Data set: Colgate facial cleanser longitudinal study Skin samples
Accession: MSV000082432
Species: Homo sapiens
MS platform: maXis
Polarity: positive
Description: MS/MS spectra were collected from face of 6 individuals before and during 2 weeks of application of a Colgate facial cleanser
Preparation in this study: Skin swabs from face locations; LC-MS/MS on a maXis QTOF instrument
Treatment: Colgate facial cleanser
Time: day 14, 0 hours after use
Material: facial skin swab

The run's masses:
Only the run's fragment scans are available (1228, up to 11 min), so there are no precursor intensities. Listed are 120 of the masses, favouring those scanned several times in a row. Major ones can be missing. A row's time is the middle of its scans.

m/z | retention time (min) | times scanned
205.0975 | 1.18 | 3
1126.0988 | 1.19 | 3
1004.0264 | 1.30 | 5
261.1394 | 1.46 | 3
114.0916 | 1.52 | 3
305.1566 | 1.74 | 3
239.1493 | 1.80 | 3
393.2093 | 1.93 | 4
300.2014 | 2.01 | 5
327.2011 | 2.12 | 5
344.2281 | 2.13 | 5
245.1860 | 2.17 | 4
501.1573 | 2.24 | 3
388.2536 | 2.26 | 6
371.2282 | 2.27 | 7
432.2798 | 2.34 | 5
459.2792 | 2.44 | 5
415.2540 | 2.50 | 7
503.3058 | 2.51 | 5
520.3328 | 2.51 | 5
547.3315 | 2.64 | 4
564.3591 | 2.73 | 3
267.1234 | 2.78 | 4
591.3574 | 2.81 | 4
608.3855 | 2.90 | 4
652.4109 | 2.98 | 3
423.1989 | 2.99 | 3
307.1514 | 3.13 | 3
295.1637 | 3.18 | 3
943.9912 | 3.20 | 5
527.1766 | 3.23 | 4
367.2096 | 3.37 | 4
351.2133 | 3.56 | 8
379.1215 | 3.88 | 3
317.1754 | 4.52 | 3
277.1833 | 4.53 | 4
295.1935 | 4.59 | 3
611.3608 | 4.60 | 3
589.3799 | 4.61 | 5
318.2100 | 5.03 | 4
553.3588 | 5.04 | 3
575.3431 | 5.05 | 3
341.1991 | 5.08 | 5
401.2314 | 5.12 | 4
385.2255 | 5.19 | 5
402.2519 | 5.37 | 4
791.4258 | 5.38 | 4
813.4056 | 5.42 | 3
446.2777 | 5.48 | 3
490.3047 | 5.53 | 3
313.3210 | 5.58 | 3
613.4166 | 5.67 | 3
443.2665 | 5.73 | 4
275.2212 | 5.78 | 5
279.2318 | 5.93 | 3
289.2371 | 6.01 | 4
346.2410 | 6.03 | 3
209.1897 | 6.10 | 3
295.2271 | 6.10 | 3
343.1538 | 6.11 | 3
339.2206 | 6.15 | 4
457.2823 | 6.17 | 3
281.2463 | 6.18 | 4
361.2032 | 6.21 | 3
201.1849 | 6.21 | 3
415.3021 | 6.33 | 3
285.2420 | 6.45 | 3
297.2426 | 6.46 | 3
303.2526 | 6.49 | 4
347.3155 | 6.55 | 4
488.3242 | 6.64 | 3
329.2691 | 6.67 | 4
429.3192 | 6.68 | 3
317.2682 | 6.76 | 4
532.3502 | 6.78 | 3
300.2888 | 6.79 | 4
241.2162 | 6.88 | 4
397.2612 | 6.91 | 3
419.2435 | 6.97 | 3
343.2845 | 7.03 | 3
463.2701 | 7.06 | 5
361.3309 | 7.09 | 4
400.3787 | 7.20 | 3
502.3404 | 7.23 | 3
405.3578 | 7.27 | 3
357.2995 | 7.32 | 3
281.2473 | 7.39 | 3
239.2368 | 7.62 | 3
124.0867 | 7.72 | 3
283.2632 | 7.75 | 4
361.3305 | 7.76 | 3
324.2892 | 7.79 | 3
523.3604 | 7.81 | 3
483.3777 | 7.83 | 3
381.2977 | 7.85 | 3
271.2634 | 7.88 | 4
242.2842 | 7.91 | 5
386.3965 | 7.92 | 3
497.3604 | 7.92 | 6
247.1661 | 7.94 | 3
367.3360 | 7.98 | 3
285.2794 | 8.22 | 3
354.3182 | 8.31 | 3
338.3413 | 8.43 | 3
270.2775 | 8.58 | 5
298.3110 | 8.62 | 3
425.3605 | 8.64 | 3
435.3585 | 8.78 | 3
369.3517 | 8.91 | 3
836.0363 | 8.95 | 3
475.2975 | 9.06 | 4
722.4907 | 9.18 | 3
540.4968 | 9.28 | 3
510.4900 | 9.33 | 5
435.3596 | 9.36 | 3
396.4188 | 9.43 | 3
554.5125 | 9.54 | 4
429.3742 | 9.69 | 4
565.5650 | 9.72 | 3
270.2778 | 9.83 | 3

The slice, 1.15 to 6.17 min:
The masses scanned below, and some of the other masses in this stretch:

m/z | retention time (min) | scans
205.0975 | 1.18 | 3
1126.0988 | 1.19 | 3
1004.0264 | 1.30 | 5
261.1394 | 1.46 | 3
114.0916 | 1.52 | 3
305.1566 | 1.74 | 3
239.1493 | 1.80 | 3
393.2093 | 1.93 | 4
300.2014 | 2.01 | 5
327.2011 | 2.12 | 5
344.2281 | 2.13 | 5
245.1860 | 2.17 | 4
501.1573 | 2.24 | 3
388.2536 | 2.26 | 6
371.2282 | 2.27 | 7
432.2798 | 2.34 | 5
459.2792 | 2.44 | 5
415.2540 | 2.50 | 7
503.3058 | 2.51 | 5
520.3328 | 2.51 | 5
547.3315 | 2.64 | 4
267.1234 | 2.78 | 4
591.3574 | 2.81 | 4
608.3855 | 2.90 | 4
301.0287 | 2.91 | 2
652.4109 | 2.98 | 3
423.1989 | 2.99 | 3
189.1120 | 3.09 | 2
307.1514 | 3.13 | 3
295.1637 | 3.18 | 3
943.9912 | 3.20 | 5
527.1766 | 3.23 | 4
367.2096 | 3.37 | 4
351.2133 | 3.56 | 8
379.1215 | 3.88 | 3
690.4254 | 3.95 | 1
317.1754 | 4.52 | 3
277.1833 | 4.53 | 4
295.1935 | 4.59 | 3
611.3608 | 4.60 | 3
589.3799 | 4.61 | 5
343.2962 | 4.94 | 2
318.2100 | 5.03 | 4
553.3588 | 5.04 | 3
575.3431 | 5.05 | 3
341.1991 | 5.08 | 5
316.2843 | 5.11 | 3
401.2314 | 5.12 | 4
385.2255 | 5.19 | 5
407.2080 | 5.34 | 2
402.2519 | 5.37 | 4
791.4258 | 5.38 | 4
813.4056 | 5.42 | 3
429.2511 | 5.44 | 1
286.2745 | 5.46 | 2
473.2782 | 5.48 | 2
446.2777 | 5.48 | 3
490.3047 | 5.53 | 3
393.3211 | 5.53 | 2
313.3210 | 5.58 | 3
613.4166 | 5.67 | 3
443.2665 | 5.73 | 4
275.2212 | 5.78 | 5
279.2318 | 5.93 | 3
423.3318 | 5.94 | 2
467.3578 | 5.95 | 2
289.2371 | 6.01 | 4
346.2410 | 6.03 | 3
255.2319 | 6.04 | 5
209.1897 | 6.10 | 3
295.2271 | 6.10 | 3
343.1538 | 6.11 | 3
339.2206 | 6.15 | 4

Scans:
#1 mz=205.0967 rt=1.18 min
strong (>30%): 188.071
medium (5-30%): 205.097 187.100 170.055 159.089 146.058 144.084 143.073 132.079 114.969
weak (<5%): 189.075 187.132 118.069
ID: C11H12N2O2, seen as [M+H]+. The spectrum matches Tryptophan, NC(Cc1c[nH]c2ccccc12)C(=O)O (MSI level 2). The isomer O=C(O)CNCc1c[nH]c2ccccc12 fits about as well. Class: Organoheterocyclic compounds > Indoles and derivatives.
Annotated peaks: 205.097 = precursor | 188.071 = C11H10NO2+ loss of NH3 | 132.079 = C9H10N+ loss of C2H3NO2

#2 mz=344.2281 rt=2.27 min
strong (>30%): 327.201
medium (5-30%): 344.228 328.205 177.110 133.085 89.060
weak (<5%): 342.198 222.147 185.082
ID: Best structure, with high confidence: heptaethylene glycol, OCCOCCOCCOCCOCCOCCOCCO (C14H30O8, [M+NH4]+). Confidence 0.94. Class: Organooxygen compounds.
Annotated peaks: 344.228 = precursor | 327.201 = C14H31O8+ loss of NH3 | 133.085 = C6H13O3+ (piece *CCOCCOCCO) | 89.060 = C4H9O2+ (piece *CCOCCO)
Chance of each structure for C14H30O8 [M+NH4]+: heptaethylene glycol, OCCOCCOCCOCCOCCOCCOCCO (94%) | other (6%)

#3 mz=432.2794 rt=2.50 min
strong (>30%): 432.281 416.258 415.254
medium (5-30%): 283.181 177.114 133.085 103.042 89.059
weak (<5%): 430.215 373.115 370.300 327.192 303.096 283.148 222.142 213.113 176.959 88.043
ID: Ion formula C18H42NO10+; adduct and structure open. Confidence 1.00. Class: Organooxygen compounds.
Annotated peaks: 432.281 = precursor | 415.254 = C18H39O10+ loss of NH3 | 213.113 = C11H17O4+ | 133.085 = C6H13O3+ | 89.059 = C4H9O2+

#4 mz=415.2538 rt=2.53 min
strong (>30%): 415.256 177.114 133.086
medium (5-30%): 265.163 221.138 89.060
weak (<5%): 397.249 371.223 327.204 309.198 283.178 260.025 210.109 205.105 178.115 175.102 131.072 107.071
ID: C18H38O10, seen as [M+H]+. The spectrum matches Nonaethylene glycol, OCCOCCOCCOCCOCCOCCOCCOCCOCCO (MSI level 2). A positional isomer or stereoisomer could give the same spectrum. Class: Organic oxygen compounds / Organooxygen compounds.
Annotated peaks: 415.256 = precursor | 265.163 = C12H25O6+ (piece *CCOCCOCCOCCOCCOCCO) | 221.138 = C10H21O5+ (piece *CCOCCOCCOCCOCCO) | 133.086 = C6H13O3+ (piece *CCOCCOCCO) | 107.071 = C4H11O3+ (piece *OCCOCCO) | 89.060 = C4H9O2+ (piece *CCOCCO)

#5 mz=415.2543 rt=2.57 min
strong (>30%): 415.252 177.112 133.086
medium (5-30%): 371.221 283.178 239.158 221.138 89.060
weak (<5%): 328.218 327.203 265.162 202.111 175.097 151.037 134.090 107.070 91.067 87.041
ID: C18H38O10, [M+H]+: Nonaethylene glycol or an isomer (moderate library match). OCCOCCOCCOCCOCCOCCOCCOCCOCCO. Belongs to Organic oxygen compounds > Organooxygen compounds.
Annotated peaks: 415.252 = precursor | 327.203 = C14H31O8+ loss of C4H8O2 | 265.162 = C12H25O6+ loss of C6H14O4 | 221.138 = C10H21O5+ loss of C8H18O5 | 177.112 = C8H17O4+ | 175.097 = C8H15O4+ | 133.086 = C6H13O3+ | 107.070 = C4H11O3+ | 89.060 = C4H9O2+

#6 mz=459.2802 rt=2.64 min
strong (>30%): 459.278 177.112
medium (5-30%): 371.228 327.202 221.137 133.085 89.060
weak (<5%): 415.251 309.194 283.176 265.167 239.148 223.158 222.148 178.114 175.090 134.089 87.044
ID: C20H42O11, seen as [M+H]+. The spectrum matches decaethylene glycol, OCCOCCOCCOCCOCCOCCOCCOCCOCCOCCO (MSI level 2). No standard was run, so an isomer is possible. (Organic oxygen compounds / Organooxygen compounds).
Annotated peaks: 459.278 = precursor | 415.251 = C18H39O10+ loss of C2H4O | 371.228 = C16H35O9+ (piece *OCCOCCOCCOCCOCCOCCOCCOCCO) | 327.202 = C14H31O8+ (piece *OCCOCCOCCOCCOCCOCCOCCO) | 283.176 = C12H27O7+ (piece *OCCOCCOCCOCCOCCOCCO) | 239.148 = C10H23O6+ (piece *OCCOCCOCCOCCOCCO) | 221.137 = C10H21O5+ (piece *CCOCCOCCOCCOCCO) | 177.112 = C8H17O4+ (piece *CCOCCOCCOCCO) | 133.085 = C6H13O3+ (piece *CCOCCOCCO) | 89.060 = C4H9O2+ (piece *CCOCCO) | 87.044 = C4H7O2+

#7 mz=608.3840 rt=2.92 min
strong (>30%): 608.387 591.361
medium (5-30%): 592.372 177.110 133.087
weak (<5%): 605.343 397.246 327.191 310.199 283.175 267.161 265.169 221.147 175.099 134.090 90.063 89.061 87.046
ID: Best structure, with high confidence: HO-PEG13-OH, OCCOCCOCCOCCOCCOCCOCCOCCOCCOCCOCCOCCOCCO (C26H54O14, [M+NH4]+). Confidence 0.98. Class: Organooxygen compounds.
Annotated peaks: 608.387 = precursor | 591.361 = C26H55O14+ loss of NH3 | 310.199 = C17H28NO4+ | 283.175 = C12H27O7+ (piece *OCCOCCOCCOCCOCCOCCO) | 133.087 = C6H13O3+ (piece *CCOCCOCCO) | 89.061 = C4H9O2+ (piece *CCOCCO)
Chance of each structure for C26H54O14 [M+NH4]+: HO-PEG13-OH, OCCOCCOCCOCCOCCOCCOCCOCCOCCOCCOCCOCCOCCO (98%) | other (2%)

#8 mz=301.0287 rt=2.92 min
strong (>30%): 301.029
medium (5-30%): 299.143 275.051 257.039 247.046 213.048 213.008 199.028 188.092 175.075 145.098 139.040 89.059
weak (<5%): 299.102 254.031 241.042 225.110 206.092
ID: Neutral losses: CO2 to 257.039. By mass alone: 89.059 C4H9O2+. Often a marker: 89.059 (polyethylene glycol unit); isomers are possible.

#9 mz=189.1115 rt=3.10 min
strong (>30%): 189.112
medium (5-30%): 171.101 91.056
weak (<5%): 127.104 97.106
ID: Ion C9H17O4+, likely [M+H]+ of C9H16O4; structure open. Confidence 0.93.
Annotated peaks: 189.112 = precursor | 171.101 = C9H15O3+ loss of H2O
Chance of each structure for C9H16O4 [M+H]+: Azelaic acid, O=C(O)CCCCCCCC(=O)O (37%) | other (63%)

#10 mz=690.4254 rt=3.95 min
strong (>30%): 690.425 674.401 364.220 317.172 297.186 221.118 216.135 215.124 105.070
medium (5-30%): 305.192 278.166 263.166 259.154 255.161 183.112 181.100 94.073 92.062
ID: By mass alone: 105.070 C8H9+.

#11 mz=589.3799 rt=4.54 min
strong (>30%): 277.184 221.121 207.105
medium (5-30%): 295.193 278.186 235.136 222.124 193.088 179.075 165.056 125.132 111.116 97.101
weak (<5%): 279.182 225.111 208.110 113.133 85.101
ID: Ion formula C28H61O8S2+; adduct and structure open. Confidence 0.96.
Annotated peaks: 295.193 = C14H31O4S+ | 277.184 = C14H29O3S+ | 235.136 = C11H23O3S+ | 221.121 = C10H21O3S+ | 207.105 = C9H19O3S+ | 193.088 = C8H17O3S+ | 179.075 = C7H15O3S+ | 165.056 = C6H13O3S+ | 125.132 = C9H17+ | 111.116 = C8H15+ | 97.101 = C7H13+ | 85.101 = C6H13+

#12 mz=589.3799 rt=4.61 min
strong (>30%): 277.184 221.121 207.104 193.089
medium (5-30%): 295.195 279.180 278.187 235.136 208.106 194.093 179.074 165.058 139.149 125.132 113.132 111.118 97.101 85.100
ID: Ion formula C28H61O8S2+; adduct and structure open. Confidence 0.96.
Annotated peaks: 295.195 = C14H31O4S+ | 277.184 = C14H29O3S+ | 235.136 = C11H23O3S+ | 221.121 = C10H21O3S+ | 207.104 = C9H19O3S+ | 193.089 = C8H17O3S+ | 179.074 = C7H15O3S+ | 165.058 = C6H13O3S+ | 139.149 = C10H19+ | 125.132 = C9H17+ | 113.132 = C8H17+ | 111.118 = C8H15+ | 97.101 = C7H13+ | 85.100 = C6H13+

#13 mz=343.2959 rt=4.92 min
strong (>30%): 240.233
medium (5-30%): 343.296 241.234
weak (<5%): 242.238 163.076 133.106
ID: Ion formula C19H39N2O3+; adduct and structure open. Confidence 1.00. Class: Carboxylic acids and derivatives.
Annotated peaks: 343.296 = precursor | 240.233 = C15H30NO+ loss of C4H9NO2

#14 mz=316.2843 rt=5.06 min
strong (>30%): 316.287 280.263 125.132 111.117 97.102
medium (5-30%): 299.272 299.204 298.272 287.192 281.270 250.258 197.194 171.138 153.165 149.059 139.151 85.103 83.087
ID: Ion formula C18H38NO3+; adduct and structure open. Confidence 0.99.
Annotated peaks: 316.287 = precursor | 298.272 = C18H36NO2+ loss of H2O | 280.263 = C18H34NO+ loss of 2 H2O | 171.138 = C10H19O2+ loss of C8H19NO | 153.165 = C11H21+ loss of C7H17NO3 | 125.132 = C9H17+ loss of C9H21NO3 | 111.117 = C8H15+ | 97.102 = C7H13+ | 83.087 = C6H11+

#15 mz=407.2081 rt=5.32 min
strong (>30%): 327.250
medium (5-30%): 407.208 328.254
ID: Ion C17H36NaO7S+, likely [M+Na]+ of C17H36O7S; structure open. Confidence 0.94. Class: Organic sulfuric acids and derivatives.
Annotated peaks: 407.208 = precursor | 327.250 = C17H36NaO4+ loss of SO3
Chance of each structure for C17H36O7S [M+Na]+: 2-[2-(2-undecoxyethoxy)ethoxy]ethyl hydrogen sulfate, CCCCCCCCCCCOCCOCCOCCOS(=O)(=O)O (46%) | other (54%)

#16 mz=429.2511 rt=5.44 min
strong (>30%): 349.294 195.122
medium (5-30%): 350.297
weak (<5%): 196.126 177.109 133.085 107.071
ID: Tentatively CCCCCCCCCCCOCCOCCOCCOCCOS(=O)(=O)O or a related isomer (C19H40O8S, [M+H]+). Confidence 0.54. Class: Organic sulfuric acids and derivatives.
Annotated peaks: 349.294 = C19H41O5+ loss of SO3 | 195.122 = C8H19O5+ | 133.085 = C6H13O3+

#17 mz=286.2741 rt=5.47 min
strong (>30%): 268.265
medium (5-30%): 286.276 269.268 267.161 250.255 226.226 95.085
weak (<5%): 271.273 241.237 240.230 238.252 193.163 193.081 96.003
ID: Ion formula C17H36NO2+; adduct and structure open. A better scan would help confirm this.

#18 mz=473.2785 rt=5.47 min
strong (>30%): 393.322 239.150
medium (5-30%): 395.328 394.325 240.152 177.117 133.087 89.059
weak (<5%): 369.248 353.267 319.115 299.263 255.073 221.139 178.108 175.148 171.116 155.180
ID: Ion C21H45O9S+, likely [M+H]+ of C21H44O9S; structure open. A better scan would help confirm this. Confidence 0.73.
Annotated peaks: 393.322 = C21H45O6+ loss of SO3 | 239.150 = C10H23O6+ | 89.059 = C4H9O2+
Chance of each structure for C21H44O9S [M+H]+: CCCCCCCCCCCOCCOCCOCCOCCOCCOS(=O)(=O)O (in silico) (14%) | other (86%)

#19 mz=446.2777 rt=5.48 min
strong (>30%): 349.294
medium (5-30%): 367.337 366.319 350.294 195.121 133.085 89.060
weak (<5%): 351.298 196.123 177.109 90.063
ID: Elutes with scan 16, and together they fit one molecule, C19H40O8S, as [M+H]+ there and [M+NH4]+ here. Tentatively CCCCCCCCCCCOCCOCCOCCOCCOS(=O)(=O)O or a related isomer (C19H40O8S, [M+NH4]+). Confidence 0.61. Class: Organic sulfuric acids and derivatives.
Annotated peaks: 349.294 = C19H41O5+ loss of H3NO3S | 133.085 = C6H13O3+ | 89.060 = C4H9O2+

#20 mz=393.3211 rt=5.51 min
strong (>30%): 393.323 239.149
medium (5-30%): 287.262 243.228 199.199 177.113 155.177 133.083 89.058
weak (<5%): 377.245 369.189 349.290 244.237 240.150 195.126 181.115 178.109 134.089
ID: Ion formula C21H45O6+; adduct and structure open. A better scan would help confirm this.

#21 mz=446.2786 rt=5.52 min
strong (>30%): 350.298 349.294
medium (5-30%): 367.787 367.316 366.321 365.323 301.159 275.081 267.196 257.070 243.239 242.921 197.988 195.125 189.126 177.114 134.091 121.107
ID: Elutes with scan 16, and together they fit one molecule, C19H40O8S, as [M+H]+ there and [M+NH4]+ here. Tentatively CCCCCCCCCCCOCCOCCOCCOCCOS(=O)(=O)O or a related isomer (C19H40O8S, [M+NH4]+). Confidence 0.56. Class: Organic sulfuric acids and derivatives.
Annotated peaks: 349.294 = C19H41O5+ loss of H3NO3S | 275.081 = C8H19O8S+ loss of C11H25N | 267.196 = C16H27O3+ | 189.126 = C13H17O+

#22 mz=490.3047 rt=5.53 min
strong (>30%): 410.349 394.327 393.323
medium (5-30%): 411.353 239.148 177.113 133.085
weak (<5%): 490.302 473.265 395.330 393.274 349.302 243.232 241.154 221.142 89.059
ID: Appears at about the same time as scan 18, and together they fit one molecule, C21H44O9S, as [M+H]+ there and [M+NH4]+ here. So this ion is probably C21H48NO9S+.

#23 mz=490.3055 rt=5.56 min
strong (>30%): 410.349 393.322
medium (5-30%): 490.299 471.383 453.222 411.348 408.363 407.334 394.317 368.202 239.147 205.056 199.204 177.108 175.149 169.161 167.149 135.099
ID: Elutes with scan 18, and the two masses fit one molecule, C21H44O9S, as [M+H]+ there and [M+NH4]+ here. So this ion is probably C21H48NO9S+.
Annotated peaks: 490.299 = precursor | 394.317 = C20H44NO6+ loss of CH4O3S | 393.322 = C21H45O6+ loss of H3NO3S | 199.204 = C13H27O+ | 175.149 = C13H19+
Chance of each structure for C21H44O9S [M+NH4]+: CCCCCCCCCCCOCCOCCOCCOCCOCCOS(=O)(=O)O (in silico) (14%) | other (86%)

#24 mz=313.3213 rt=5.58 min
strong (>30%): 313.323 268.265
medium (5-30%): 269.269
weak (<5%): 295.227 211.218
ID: [M+H]+ of C19H40N2O; probably N-[3-(dimethylamino)propyl]tetradecanamide, CCCCCCCCCCCCCC(=O)NCCCN(C)C or a near isomer. Confidence 0.80. Class: Fatty Acyls.
Annotated peaks: 313.323 = precursor | 268.265 = C17H34NO+ loss of C2H7N

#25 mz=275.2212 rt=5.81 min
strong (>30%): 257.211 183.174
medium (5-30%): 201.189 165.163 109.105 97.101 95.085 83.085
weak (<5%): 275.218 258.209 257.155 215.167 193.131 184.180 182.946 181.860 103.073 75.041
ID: [M+H]+ of MG 12:0, C15H30O4. Confidence 0.91.
Annotated peaks: 275.218 = precursor | 257.211 = C15H29O3+ loss of H2O | 183.174 = C12H23O+ loss of C3H8O3 | 165.163 = C12H21+ | 97.101 = C7H13+ loss of C8H18O4 | 95.085 = C7H11+ | 83.085 = C6H11+ loss of C9H20O4

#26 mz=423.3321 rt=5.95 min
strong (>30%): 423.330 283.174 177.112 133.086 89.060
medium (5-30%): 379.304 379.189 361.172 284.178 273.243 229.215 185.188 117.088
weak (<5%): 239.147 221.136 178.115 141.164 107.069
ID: Ion C22H47O7+, likely [M+H]+ of C22H46O7; structure open. Confidence 0.96. Class: Organooxygen compounds.
Annotated peaks: 423.330 = precursor | 379.304 = C20H43O6+ loss of C2H4O | 283.174 = C12H27O7+ loss of C10H20 | 273.243 = C16H33O3+ loss of C6H14O4 | 239.147 = C10H23O6+ loss of C12H24O | 229.215 = C14H29O2+ loss of C8H18O5 | 221.136 = C10H21O5+ | 177.112 = C8H17O4+ | 141.164 = C10H21+ | 133.086 = C6H13O3+ | 107.069 = C4H11O3+ | 89.060 = C4H9O2+
Chance of each structure for C22H46O7 [M+H]+: CCCCCCCCCCOCCOCCOCCOCCOCCOCCO (47%) | CC(C)CCCCCCCOCCOCCOCCOCCOCCOCCO (4%) | CCCCCC(CCC)COCCOCCOCCOCCOCCOCCO (4%) | other (45%)

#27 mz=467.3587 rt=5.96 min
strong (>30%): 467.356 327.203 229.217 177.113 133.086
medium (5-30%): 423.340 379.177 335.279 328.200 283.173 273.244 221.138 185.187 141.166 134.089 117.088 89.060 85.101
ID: Ion C24H51O8+, likely [M+H]+ of C24H50O8; structure open. Confidence 0.90. Class: Organooxygen compounds.
Annotated peaks: 467.356 = precursor | 335.279 = C18H39O5+ loss of C6H12O3 | 327.203 = C14H31O8+ loss of C10H20 | 283.173 = C12H27O7+ loss of C12H24O | 229.217 = C14H29O2+ | 221.138 = C10H21O5+ | 177.113 = C8H17O4+ | 133.086 = C6H13O3+ | 89.060 = C4H9O2+ | 85.101 = C6H13+

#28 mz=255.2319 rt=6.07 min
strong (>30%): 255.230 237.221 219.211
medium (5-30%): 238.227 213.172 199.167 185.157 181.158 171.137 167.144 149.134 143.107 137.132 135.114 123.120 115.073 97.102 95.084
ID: Ion formula C16H31O2+; adduct and structure open. Confidence 1.00. Class: Lactones.
Annotated peaks: 255.230 = precursor | 237.221 = C16H29O+ loss of H2O | 219.211 = C16H27+ loss of 2 H2O | 199.167 = C12H23O2+ loss of C4H8 | 181.158 = C12H21O+ loss of C4H10O | 171.137 = C10H19O2+ loss of C6H12 | 167.144 = C11H19O+ loss of C5H12O | 143.107 = C8H15O2+ loss of C8H16 | 137.132 = C10H17+ loss of C6H14O2 | 97.102 = C7H13+ loss of C9H18O2
Chance of each structure for C16H30O2 [M+H]+: 5-hexadecanolide, CCCCCCCCCCCC1CCCC(=O)O1 (13%) | 5-Dodecyldihydro-2(3H)-furanone, CCCCCCCCCCCCC1CCC(=O)O1 (6%) | other (81%)

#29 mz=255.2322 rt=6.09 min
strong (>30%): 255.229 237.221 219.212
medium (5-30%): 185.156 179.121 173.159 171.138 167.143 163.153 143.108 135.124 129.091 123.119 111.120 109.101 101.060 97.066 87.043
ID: Ion formula C16H31O2+; adduct and structure open. Confidence 0.96.
Annotated peaks: 255.229 = precursor | 237.221 = C16H29O+ loss of H2O | 219.212 = C16H27+ loss of 2 H2O | 171.138 = C10H19O2+ loss of C6H12 | 167.143 = C11H19O+ loss of C5H12O | 143.108 = C8H15O2+ loss of C8H16 | 129.091 = C7H13O2+ loss of C9H18 | 109.101 = C8H13+ loss of C8H18O2 | 101.060 = C5H9O2+ loss of C11H22 | 97.066 = C6H9O+ loss of C10H22O | 87.043 = C4H7O2+ loss of C12H24
Chance of each structure for C16H30O2 [M+H]+: 5-Dodecyldihydro-2(3H)-furanone, CCCCCCCCCCCCC1CCC(=O)O1 (10%) | other (90%)

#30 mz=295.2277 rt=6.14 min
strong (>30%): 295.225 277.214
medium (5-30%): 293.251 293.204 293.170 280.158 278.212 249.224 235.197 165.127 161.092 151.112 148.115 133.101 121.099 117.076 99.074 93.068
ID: Ion C18H31O3+, likely [M+H]+ of C18H30O3; structure open. Confidence 0.92.
Annotated peaks: 295.225 = precursor | 277.214 = C18H29O2+ loss of H2O | 165.127 = C11H17O+ loss of C7H14O2 | 151.112 = C10H15O+ loss of C8H16O2 | 133.101 = C10H13+ loss of C8H18O3

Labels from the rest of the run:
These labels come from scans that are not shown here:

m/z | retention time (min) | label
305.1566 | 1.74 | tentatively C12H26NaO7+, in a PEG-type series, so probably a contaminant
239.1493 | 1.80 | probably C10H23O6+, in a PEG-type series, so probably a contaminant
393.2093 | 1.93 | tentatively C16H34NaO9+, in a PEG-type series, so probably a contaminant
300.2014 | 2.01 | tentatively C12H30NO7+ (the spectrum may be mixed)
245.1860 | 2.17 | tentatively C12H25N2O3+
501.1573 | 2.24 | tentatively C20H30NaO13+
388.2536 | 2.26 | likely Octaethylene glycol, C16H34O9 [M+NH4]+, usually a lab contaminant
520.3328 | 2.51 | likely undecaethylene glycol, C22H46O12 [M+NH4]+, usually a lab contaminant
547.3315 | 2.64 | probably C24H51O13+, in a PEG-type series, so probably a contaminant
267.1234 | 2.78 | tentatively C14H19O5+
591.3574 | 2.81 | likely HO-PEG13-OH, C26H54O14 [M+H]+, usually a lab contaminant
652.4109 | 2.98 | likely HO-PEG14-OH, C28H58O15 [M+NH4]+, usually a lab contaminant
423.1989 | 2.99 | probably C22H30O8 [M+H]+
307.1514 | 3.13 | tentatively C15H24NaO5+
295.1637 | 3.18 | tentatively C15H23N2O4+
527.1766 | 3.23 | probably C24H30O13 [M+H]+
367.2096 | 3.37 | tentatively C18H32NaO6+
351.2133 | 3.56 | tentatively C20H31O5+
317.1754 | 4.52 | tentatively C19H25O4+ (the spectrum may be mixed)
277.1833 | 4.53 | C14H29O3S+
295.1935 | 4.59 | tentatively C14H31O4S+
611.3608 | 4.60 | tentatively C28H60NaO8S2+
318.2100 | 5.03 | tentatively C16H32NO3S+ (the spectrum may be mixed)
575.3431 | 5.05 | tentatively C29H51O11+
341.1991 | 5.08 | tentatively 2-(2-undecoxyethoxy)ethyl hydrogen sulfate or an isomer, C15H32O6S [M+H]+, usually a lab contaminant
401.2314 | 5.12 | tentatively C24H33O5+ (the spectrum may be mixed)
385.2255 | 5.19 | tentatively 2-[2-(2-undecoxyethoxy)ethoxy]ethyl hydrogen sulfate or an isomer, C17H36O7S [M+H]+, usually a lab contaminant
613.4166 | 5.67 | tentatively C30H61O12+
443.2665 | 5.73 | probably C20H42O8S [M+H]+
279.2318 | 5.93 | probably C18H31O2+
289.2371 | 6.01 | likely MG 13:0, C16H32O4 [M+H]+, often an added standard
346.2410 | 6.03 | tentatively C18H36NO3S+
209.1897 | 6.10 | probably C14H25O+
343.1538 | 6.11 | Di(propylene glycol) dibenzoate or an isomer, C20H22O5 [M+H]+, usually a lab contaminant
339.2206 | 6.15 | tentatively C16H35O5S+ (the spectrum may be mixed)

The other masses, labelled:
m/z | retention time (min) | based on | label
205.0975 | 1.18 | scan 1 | putatively Tryptophan or an isomer, C11H12N2O2 [M+H]+
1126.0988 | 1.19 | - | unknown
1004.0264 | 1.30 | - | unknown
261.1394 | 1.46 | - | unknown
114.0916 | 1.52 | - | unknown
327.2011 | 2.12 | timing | probably [M+H]+ of the molecule that gives 344.2281 (heptaethylene glycol), usually a lab contaminant
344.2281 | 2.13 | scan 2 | heptaethylene glycol, C14H30O8 [M+NH4]+, usually a lab contaminant
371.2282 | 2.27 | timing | probably [M+H]+ of the molecule that gives 388.2536 (likely Octaethylene glycol), usually a lab contaminant
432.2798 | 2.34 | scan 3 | C18H42NO10+
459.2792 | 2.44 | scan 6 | putatively decaethylene glycol, C20H42O11 [M+H]+, usually a lab contaminant
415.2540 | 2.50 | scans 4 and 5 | putatively Nonaethylene glycol, C18H38O10 [M+H]+, usually a lab contaminant
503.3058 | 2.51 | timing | probably [M+H]+ of the molecule that gives 520.3328 (likely undecaethylene glycol), usually a lab contaminant
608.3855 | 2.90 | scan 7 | HO-PEG13-OH, C26H54O14 [M+NH4]+, usually a lab contaminant
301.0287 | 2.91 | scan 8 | unknown
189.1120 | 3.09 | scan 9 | probably C9H16O4 [M+H]+
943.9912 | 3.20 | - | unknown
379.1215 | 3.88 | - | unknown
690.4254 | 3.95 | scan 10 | unknown
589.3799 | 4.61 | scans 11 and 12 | C28H61O8S2+
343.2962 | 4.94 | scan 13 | C19H39N2O3+
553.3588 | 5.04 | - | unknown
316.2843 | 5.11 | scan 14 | C18H38NO3+
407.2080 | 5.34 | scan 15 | probably C17H36O7S [M+Na]+
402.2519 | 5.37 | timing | probably [M+NH4]+ of the molecule that gives 407.2080 (C17H36O7S)
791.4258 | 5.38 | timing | probably [2M+Na]+ of the molecule that gives 407.2080 (C17H36O7S)
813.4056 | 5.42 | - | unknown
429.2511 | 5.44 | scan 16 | tentatively CCCCCCCCCCCOCCOCCOCCOCCOS(=O)(=O)O or an isomer, C19H40O8S [M+H]+, usually a lab contaminant
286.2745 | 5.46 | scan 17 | probably C17H36NO2+
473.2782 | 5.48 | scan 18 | probably C21H44O9S [M+H]+, in a PEG-type series, so probably a contaminant
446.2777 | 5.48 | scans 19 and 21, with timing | probably [M+NH4]+ of the molecule that gives 429.2511 (tentatively CCCCCCCCCCCOCCOCCOCCOCCOS(=O)(=O)O or an isomer), usually a lab contaminant
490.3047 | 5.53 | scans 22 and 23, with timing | probably [M+NH4]+ of the molecule that gives 473.2782 (C21H44O9S), in a PEG-type series, so probably a contaminant
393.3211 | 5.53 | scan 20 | probably C21H45O6+, in a PEG-type series, so probably a contaminant
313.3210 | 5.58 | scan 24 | likely N-[3-(dimethylamino)propyl]tetradecanamide or an isomer, C19H40N2O [M+H]+, usually a lab contaminant
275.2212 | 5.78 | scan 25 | MG 12:0, C15H30O4 [M+H]+
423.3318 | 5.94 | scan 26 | probably C22H46O7 [M+H]+, in a PEG-type series, so probably a contaminant
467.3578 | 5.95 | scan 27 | probably C24H50O8 [M+H]+, in a PEG-type series, so probably a contaminant
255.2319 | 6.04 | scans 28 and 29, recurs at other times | C16H31O2+ (perhaps background, or a peak's tail)
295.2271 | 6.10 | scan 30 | probably C18H30O3 [M+H]+

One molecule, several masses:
- At 2.13 min, 2 masses probably come from one molecule, heptaethylene glycol (C14H30O8), usually a lab contaminant: 344.2281 [M+NH4]+ and 327.2011 [M+H]+.
- At 2.26 min, 2 masses probably come from one molecule, likely Octaethylene glycol (C16H34O9), usually a lab contaminant: 388.2536 [M+NH4]+ and 371.2282 [M+H]+.
- At 2.51 min, 2 masses probably come from one molecule, likely undecaethylene glycol (C22H46O12), usually a lab contaminant: 520.3328 [M+NH4]+ and 503.3058 [M+H]+.
- At 5.34 min, 3 masses probably come from one molecule, C17H36O7S: 407.2080 [M+Na]+, 402.2519 [M+NH4]+ and 791.4258 [2M+Na]+.
- At 5.44 min, 2 masses probably come from one molecule, tentatively CCCCCCCCCCCOCCOCCOCCOCCOS(=O)(=O)O or an isomer (C19H40O8S), usually a lab contaminant: 429.2511 [M+H]+ and 446.2777 [M+NH4]+.
- At 5.48 min, 2 masses probably come from one molecule, C21H44O9S, in a PEG-type series, so probably a contaminant: 473.2782 [M+H]+ and 490.3047 [M+NH4]+.